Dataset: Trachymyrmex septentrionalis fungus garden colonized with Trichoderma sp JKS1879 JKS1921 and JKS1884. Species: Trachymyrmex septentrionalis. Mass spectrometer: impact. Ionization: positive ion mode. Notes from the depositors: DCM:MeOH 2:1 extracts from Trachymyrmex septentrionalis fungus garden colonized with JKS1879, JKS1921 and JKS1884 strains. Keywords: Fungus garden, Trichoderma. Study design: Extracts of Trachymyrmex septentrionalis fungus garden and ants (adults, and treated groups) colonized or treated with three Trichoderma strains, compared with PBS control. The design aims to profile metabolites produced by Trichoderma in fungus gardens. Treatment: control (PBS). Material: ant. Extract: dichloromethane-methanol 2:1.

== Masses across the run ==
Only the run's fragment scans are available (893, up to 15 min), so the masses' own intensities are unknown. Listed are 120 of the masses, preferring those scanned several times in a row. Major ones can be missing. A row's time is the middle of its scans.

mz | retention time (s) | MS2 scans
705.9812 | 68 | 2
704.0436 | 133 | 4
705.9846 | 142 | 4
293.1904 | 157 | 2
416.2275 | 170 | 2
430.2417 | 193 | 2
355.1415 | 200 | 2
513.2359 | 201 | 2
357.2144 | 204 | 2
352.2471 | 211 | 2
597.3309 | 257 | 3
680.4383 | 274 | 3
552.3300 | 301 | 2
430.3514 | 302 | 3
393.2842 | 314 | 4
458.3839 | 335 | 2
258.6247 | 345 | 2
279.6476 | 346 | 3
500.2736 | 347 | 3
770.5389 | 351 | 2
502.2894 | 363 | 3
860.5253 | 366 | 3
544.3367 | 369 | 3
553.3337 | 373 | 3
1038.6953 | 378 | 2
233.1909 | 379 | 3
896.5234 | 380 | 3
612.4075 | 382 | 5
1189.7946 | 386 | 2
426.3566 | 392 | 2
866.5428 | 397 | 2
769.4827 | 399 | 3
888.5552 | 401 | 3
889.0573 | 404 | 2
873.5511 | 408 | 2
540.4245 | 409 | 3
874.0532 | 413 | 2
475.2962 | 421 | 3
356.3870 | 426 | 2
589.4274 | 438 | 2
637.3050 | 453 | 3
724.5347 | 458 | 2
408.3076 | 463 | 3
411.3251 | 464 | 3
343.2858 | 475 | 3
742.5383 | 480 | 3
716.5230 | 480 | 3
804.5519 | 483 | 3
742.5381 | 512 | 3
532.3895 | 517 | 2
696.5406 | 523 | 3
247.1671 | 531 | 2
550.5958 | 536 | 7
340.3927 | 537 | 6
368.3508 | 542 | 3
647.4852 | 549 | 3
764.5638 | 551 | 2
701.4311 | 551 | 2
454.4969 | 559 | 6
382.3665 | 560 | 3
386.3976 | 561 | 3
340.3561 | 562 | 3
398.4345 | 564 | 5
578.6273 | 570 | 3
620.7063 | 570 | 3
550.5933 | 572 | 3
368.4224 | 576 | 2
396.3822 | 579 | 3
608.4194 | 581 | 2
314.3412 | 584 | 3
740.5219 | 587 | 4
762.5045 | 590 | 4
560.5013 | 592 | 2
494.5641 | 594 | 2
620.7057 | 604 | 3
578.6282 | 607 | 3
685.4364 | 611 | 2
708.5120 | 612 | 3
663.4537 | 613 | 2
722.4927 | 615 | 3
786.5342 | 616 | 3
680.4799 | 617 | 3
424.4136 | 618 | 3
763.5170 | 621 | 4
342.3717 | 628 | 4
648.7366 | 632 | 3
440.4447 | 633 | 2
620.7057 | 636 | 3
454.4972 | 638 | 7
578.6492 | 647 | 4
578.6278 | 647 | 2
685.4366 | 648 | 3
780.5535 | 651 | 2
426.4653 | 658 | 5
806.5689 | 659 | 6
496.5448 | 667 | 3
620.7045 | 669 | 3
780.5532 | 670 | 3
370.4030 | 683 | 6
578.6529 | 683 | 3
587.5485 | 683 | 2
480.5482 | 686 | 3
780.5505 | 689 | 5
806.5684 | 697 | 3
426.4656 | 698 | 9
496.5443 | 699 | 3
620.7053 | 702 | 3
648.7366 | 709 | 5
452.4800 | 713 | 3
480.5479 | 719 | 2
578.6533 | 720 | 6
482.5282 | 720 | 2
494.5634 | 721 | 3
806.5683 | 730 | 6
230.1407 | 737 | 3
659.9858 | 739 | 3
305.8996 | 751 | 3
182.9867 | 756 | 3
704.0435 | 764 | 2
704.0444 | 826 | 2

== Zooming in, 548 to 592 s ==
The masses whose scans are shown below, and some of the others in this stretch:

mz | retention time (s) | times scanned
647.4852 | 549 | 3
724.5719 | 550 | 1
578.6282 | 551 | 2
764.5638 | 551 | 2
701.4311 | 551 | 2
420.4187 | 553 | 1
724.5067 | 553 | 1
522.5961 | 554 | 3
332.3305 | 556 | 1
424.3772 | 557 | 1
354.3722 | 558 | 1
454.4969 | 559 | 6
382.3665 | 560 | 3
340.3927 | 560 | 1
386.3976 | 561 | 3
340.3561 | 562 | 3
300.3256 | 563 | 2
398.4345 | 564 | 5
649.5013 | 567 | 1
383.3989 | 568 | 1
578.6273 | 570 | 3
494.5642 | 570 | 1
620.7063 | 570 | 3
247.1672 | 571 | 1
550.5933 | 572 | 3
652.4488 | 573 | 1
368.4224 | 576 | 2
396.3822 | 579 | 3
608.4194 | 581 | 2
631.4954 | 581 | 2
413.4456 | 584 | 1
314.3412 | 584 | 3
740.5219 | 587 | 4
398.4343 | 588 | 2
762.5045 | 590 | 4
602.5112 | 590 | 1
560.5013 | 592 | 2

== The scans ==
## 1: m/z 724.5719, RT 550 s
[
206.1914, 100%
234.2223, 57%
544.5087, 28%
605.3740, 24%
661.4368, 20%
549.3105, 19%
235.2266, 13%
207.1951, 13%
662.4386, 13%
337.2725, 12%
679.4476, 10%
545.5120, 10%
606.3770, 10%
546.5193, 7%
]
A weak lead: HexCer 36:3;O2, C42H77NO8, [M+H]+.
Peak formulas, by exact mass:
  206.1914 C14H24N+
  234.2223 C16H28N+

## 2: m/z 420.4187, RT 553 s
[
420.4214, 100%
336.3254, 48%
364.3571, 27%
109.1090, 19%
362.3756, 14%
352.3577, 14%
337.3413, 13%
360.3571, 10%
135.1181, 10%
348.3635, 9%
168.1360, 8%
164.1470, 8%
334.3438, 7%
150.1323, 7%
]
Losses from the precursor: C5H8 to 352.3577. By mass alone: 135.1181 C10H15+. No formula scored well. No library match.

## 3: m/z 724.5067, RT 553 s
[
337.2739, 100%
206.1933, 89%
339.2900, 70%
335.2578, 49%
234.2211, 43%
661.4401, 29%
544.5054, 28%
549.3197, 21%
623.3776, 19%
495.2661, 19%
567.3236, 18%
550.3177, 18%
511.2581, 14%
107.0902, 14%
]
No formula scored well. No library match.

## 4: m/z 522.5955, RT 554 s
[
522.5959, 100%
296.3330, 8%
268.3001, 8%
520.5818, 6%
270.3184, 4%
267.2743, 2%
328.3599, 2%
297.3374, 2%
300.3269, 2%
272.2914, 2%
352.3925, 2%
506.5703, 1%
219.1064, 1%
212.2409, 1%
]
No formula scored well. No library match.

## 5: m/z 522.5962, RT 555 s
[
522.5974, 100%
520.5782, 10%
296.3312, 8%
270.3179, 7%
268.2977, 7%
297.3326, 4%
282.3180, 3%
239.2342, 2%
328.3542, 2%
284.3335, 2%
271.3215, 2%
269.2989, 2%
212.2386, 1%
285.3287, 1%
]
Tentative composition C36H76N+.

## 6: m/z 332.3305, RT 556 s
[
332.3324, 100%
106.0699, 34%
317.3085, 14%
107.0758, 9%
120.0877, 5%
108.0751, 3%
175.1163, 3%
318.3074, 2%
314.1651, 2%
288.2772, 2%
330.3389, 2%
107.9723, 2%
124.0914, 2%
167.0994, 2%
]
Tentative composition C23H42N+. This scan alone may not settle the call.

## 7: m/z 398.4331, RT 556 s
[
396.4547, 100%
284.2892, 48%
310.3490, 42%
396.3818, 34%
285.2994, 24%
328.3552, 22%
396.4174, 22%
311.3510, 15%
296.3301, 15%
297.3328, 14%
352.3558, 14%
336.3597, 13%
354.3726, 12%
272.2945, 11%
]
Tentative composition C26H56NO+. This scan alone may not settle the call. Much of the strong signal is not assigned to this ion.

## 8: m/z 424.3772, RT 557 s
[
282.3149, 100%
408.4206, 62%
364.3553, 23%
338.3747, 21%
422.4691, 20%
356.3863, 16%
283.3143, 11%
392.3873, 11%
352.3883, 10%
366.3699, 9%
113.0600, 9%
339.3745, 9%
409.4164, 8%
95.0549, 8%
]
Tentative composition C26H50NO3+. This scan alone may not settle the call.

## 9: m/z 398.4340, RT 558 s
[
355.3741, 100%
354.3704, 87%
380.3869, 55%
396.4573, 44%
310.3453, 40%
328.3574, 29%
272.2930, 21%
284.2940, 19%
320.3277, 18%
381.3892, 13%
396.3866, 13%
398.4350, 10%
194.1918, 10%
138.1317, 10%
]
Tentative composition C26H56NO+. This scan alone may not settle the call.

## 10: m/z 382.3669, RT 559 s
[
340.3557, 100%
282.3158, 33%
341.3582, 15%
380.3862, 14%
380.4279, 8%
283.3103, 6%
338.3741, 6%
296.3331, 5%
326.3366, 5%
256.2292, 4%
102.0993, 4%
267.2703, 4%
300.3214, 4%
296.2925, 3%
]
The ion is C24H48NO2+. This scan alone may not settle the call.

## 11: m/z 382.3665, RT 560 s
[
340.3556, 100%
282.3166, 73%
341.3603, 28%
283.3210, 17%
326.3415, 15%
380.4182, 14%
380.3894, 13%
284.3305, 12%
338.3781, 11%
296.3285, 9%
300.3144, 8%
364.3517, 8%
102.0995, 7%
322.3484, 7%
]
The ion is C24H48NO2+. This scan alone may not settle the call.

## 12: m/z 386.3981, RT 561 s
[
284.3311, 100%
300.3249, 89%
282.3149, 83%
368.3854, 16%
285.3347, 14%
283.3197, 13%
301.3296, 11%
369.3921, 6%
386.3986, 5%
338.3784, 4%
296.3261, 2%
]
Tentative composition C24H52NO2+. This ion alone may not settle the call.

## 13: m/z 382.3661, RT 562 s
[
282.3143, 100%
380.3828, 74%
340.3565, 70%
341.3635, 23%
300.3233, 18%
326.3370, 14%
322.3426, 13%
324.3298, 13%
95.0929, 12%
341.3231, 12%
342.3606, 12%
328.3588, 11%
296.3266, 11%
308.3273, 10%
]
The ion is C24H48NO2+. This scan alone may not settle the call.

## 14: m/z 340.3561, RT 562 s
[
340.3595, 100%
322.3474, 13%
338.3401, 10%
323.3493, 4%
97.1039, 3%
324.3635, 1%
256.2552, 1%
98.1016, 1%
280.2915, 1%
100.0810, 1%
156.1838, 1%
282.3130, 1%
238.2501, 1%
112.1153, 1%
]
Tentative composition C22H46NO+.

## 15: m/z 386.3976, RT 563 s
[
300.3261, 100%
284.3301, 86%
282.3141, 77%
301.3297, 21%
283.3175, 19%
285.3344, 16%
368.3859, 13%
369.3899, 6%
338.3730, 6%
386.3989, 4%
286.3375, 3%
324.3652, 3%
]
Tentative composition C24H52NO2+. This ion alone may not settle the call.

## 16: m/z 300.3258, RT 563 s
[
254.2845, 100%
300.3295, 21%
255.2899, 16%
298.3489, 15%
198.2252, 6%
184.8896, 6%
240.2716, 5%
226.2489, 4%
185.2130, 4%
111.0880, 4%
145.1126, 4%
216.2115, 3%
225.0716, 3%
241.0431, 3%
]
The ion is C19H42NO+. This scan alone may not settle the call.
Peak formulas, by exact mass:
  254.2845 C17H36N+ (C2H6O lost)
  300.3295 C19H42NO+ precursor

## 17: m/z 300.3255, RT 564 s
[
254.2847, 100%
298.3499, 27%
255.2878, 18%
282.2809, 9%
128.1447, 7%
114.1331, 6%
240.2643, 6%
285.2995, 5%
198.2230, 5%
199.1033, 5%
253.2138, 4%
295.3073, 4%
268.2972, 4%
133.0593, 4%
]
The ion is C19H42NO+. This scan alone may not settle the call.
Peak formulas, by exact mass:
  128.1447 C8H18N+
  198.2230 C13H28N+
  254.2847 C17H36N+ (C2H6O lost)

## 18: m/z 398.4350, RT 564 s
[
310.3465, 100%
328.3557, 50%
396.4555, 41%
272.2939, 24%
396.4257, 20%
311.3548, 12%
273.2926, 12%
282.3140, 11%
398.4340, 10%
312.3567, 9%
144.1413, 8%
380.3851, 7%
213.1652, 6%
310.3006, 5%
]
Tentative composition C26H56NO+. This scan alone may not settle the call.

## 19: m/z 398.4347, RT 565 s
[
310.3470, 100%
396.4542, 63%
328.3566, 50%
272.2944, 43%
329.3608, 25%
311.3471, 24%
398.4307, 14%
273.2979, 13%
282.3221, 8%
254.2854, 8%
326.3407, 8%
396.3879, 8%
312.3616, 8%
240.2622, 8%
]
Tentative composition C26H56NO+. This scan alone may not settle the call.

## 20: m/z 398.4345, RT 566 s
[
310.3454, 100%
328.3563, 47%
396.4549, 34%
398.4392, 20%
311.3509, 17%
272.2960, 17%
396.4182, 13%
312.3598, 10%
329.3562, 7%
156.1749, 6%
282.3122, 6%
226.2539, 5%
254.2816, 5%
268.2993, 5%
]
Tentative composition C26H56NO+. This scan alone may not settle the call.

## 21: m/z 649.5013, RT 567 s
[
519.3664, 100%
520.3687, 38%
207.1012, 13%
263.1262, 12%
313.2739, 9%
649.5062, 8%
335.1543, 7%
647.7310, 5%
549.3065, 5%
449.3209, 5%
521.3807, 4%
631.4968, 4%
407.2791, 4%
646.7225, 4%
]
Tentative composition C37H70NaO7+. This scan alone may not settle the call.
Peak formulas, by exact mass:
  207.1012 C10H16NaO3+
  263.1262 C13H20NaO4+
  519.3664 C29H52NaO6+
  649.5062 C37H70NaO7+ precursor

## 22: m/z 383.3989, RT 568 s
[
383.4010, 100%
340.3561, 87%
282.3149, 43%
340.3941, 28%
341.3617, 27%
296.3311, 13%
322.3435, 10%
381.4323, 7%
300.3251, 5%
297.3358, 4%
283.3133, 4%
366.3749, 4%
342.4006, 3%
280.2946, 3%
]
Tentative composition C24H51N2O+. This scan alone may not settle the call.

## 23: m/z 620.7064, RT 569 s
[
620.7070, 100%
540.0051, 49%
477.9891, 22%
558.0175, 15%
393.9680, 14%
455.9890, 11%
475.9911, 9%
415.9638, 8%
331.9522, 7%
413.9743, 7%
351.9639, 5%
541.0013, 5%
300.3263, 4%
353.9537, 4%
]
Likely inorganic or metal-containing ion.

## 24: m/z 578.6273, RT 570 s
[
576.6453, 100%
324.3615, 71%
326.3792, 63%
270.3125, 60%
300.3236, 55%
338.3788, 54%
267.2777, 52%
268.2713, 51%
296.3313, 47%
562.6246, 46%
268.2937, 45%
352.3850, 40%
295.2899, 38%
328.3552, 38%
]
No formula scored well. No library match.

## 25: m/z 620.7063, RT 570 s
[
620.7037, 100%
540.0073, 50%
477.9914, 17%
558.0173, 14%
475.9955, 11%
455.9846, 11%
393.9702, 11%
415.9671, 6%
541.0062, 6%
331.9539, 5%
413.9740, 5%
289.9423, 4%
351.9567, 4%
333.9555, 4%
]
Likely inorganic or metal-containing ion.

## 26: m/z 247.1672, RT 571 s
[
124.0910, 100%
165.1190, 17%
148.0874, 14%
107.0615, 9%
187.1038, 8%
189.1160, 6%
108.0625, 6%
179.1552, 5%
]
Tentative composition C12H19N6+. This scan alone may not settle the call. Much of the strong signal is not assigned to this ion.

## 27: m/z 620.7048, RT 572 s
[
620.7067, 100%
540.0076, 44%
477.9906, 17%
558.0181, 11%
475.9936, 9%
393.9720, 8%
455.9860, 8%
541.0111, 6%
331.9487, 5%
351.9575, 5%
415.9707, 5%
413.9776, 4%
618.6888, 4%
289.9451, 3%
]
Likely inorganic or metal-containing ion.

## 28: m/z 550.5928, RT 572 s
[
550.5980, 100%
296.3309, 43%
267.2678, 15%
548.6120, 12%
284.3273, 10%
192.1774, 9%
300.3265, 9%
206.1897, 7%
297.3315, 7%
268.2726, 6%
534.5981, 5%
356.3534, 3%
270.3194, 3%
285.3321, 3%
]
Tentative composition C37H76NO+. This scan alone may not settle the call.

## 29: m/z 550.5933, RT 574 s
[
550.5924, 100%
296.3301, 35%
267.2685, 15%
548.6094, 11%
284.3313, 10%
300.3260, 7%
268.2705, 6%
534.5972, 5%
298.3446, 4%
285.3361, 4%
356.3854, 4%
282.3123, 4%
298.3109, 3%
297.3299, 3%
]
Tentative composition C37H76NO+. This scan alone may not settle the call.

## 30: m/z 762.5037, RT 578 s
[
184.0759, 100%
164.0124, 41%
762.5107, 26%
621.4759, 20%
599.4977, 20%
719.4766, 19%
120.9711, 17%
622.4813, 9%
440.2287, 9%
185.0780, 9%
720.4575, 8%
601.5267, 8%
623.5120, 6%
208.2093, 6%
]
Tentative composition C41H74NNaO8P+. Likely class: Glycerophospholipids.
Peak formulas, by exact mass:
  184.0759 C12H10NO+
  762.5107 C41H74NNaO8P+ precursor

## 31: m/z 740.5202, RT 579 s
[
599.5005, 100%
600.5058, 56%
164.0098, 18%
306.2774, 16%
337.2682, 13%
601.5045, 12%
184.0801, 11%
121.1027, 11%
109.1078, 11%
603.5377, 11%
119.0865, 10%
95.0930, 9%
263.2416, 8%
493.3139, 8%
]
The ion is C41H75NO8P+. Likely class: Glycerophospholipids.
Peak formulas, by exact mass:
  119.0865 C9H11+
  121.1027 C9H13+
  603.5377 C39H71O4+

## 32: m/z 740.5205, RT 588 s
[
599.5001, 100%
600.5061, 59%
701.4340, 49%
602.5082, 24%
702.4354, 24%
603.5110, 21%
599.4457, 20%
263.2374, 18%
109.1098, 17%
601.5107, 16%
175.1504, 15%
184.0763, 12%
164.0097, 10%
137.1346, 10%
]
The ion is C41H75NO8P+.
Peak formulas, by exact mass:
  184.0763 C12H10NO+
  263.2374 C18H31O+
  599.4457 C34H64O6P+

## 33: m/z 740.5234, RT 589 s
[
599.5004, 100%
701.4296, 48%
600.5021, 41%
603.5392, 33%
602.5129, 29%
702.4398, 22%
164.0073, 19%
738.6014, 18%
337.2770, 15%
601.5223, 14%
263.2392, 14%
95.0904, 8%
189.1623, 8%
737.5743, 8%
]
Tentative composition C41H75NO8P+. Likely class: Glycerophospholipids.
Peak formulas, by exact mass:
  263.2392 C18H31O+
  337.2770 C21H37O3+
  601.5223 C39H69O4+
  603.5392 C39H71O4+

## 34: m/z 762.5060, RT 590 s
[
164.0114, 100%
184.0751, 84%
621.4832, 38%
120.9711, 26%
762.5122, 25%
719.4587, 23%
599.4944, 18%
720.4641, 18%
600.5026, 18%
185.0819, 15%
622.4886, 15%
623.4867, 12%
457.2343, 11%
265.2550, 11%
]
The ion is C41H74NNaO8P+. Likely class: Glycerophospholipids.
Peak formulas, by exact mass:
  185.0819 C9H13O4+
  265.2550 C18H33O+
  457.2343 C21H39NaO7P+
  600.5026 C38H66NO4+
  720.4641 C38H68NNaO8P+ (C3H6 lost)
  762.5122 C41H74NNaO8P+ precursor

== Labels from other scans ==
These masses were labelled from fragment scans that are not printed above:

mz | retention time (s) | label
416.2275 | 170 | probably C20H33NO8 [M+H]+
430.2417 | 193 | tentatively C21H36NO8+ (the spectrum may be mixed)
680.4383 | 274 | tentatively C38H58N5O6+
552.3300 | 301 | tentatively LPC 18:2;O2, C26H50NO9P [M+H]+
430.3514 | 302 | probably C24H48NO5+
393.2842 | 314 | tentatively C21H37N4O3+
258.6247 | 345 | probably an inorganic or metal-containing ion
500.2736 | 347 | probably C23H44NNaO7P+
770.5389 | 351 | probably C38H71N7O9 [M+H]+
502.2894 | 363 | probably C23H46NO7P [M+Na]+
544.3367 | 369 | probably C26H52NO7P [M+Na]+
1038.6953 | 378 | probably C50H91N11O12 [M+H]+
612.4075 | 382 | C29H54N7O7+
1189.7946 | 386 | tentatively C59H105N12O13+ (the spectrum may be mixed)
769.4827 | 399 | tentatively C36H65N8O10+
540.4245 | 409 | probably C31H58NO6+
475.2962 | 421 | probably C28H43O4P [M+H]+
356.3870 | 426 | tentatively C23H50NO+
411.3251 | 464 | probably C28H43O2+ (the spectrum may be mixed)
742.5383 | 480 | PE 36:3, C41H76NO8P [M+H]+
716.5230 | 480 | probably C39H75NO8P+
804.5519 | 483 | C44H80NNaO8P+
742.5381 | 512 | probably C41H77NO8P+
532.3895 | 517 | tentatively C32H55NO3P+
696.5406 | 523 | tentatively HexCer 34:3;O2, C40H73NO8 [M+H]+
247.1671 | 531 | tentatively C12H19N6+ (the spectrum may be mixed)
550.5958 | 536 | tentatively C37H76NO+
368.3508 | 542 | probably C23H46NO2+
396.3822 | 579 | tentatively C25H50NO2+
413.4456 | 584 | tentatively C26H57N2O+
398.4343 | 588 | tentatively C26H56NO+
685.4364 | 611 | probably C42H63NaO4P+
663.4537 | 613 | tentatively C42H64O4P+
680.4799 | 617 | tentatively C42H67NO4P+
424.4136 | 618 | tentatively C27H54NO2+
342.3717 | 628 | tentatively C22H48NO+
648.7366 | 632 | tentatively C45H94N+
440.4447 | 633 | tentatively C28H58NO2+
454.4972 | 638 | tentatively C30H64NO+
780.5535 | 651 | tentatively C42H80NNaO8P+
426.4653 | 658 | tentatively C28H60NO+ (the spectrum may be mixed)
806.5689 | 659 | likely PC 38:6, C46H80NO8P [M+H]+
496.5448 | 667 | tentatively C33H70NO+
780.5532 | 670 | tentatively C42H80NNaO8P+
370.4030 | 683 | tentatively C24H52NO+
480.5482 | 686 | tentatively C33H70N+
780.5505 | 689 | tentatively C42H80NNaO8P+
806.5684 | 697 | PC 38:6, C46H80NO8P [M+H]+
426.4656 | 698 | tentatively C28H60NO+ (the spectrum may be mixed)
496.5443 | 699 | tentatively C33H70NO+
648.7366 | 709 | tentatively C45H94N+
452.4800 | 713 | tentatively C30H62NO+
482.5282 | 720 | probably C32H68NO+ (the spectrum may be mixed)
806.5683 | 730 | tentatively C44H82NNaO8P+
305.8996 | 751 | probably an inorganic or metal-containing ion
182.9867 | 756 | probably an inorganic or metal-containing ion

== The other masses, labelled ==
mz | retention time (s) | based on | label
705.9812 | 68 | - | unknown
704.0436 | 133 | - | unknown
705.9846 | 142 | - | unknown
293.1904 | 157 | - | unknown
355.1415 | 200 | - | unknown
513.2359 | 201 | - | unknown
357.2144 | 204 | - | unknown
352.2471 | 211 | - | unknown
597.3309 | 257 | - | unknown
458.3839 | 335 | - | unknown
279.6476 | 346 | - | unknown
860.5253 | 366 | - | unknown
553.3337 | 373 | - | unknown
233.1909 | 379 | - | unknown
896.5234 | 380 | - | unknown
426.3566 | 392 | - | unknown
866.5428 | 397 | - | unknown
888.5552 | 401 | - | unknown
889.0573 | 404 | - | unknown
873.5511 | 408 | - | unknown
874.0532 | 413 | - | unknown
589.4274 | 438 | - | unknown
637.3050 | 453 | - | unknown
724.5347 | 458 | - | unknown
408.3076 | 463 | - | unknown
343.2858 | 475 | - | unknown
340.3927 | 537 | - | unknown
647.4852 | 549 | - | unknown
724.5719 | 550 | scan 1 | tentatively HexCer 36:3;O2, C42H77NO8 [M+H]+
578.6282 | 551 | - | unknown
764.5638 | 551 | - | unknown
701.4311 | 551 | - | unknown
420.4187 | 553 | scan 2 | unknown
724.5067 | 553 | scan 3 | unknown
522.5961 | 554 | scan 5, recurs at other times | tentatively C36H76N+ (perhaps background, or a peak's tail)
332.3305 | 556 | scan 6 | tentatively C23H42N+
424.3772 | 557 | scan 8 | tentatively C26H50NO3+
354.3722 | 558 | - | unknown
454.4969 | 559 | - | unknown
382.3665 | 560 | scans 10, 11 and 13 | probably C24H48NO2+
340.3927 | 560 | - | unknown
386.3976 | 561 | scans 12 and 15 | tentatively C24H52NO2+
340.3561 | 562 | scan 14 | tentatively C22H46NO+
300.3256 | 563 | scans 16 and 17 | probably C19H42NO+
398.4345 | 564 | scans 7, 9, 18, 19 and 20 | tentatively C26H56NO+ (the spectrum may be mixed)
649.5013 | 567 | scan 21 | tentatively C37H70NaO7+
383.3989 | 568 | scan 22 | tentatively C24H51N2O+
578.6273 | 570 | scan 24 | unknown
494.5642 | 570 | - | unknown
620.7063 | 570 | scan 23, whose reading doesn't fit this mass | unknown
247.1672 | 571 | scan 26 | tentatively C12H19N6+ (the spectrum may be mixed)
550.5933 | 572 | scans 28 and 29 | tentatively C37H76NO+
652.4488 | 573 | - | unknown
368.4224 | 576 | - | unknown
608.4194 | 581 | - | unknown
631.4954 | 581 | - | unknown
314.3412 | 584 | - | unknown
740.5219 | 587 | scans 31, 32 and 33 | C41H75NO8P+
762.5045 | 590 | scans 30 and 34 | tentatively C41H74NNaO8P+
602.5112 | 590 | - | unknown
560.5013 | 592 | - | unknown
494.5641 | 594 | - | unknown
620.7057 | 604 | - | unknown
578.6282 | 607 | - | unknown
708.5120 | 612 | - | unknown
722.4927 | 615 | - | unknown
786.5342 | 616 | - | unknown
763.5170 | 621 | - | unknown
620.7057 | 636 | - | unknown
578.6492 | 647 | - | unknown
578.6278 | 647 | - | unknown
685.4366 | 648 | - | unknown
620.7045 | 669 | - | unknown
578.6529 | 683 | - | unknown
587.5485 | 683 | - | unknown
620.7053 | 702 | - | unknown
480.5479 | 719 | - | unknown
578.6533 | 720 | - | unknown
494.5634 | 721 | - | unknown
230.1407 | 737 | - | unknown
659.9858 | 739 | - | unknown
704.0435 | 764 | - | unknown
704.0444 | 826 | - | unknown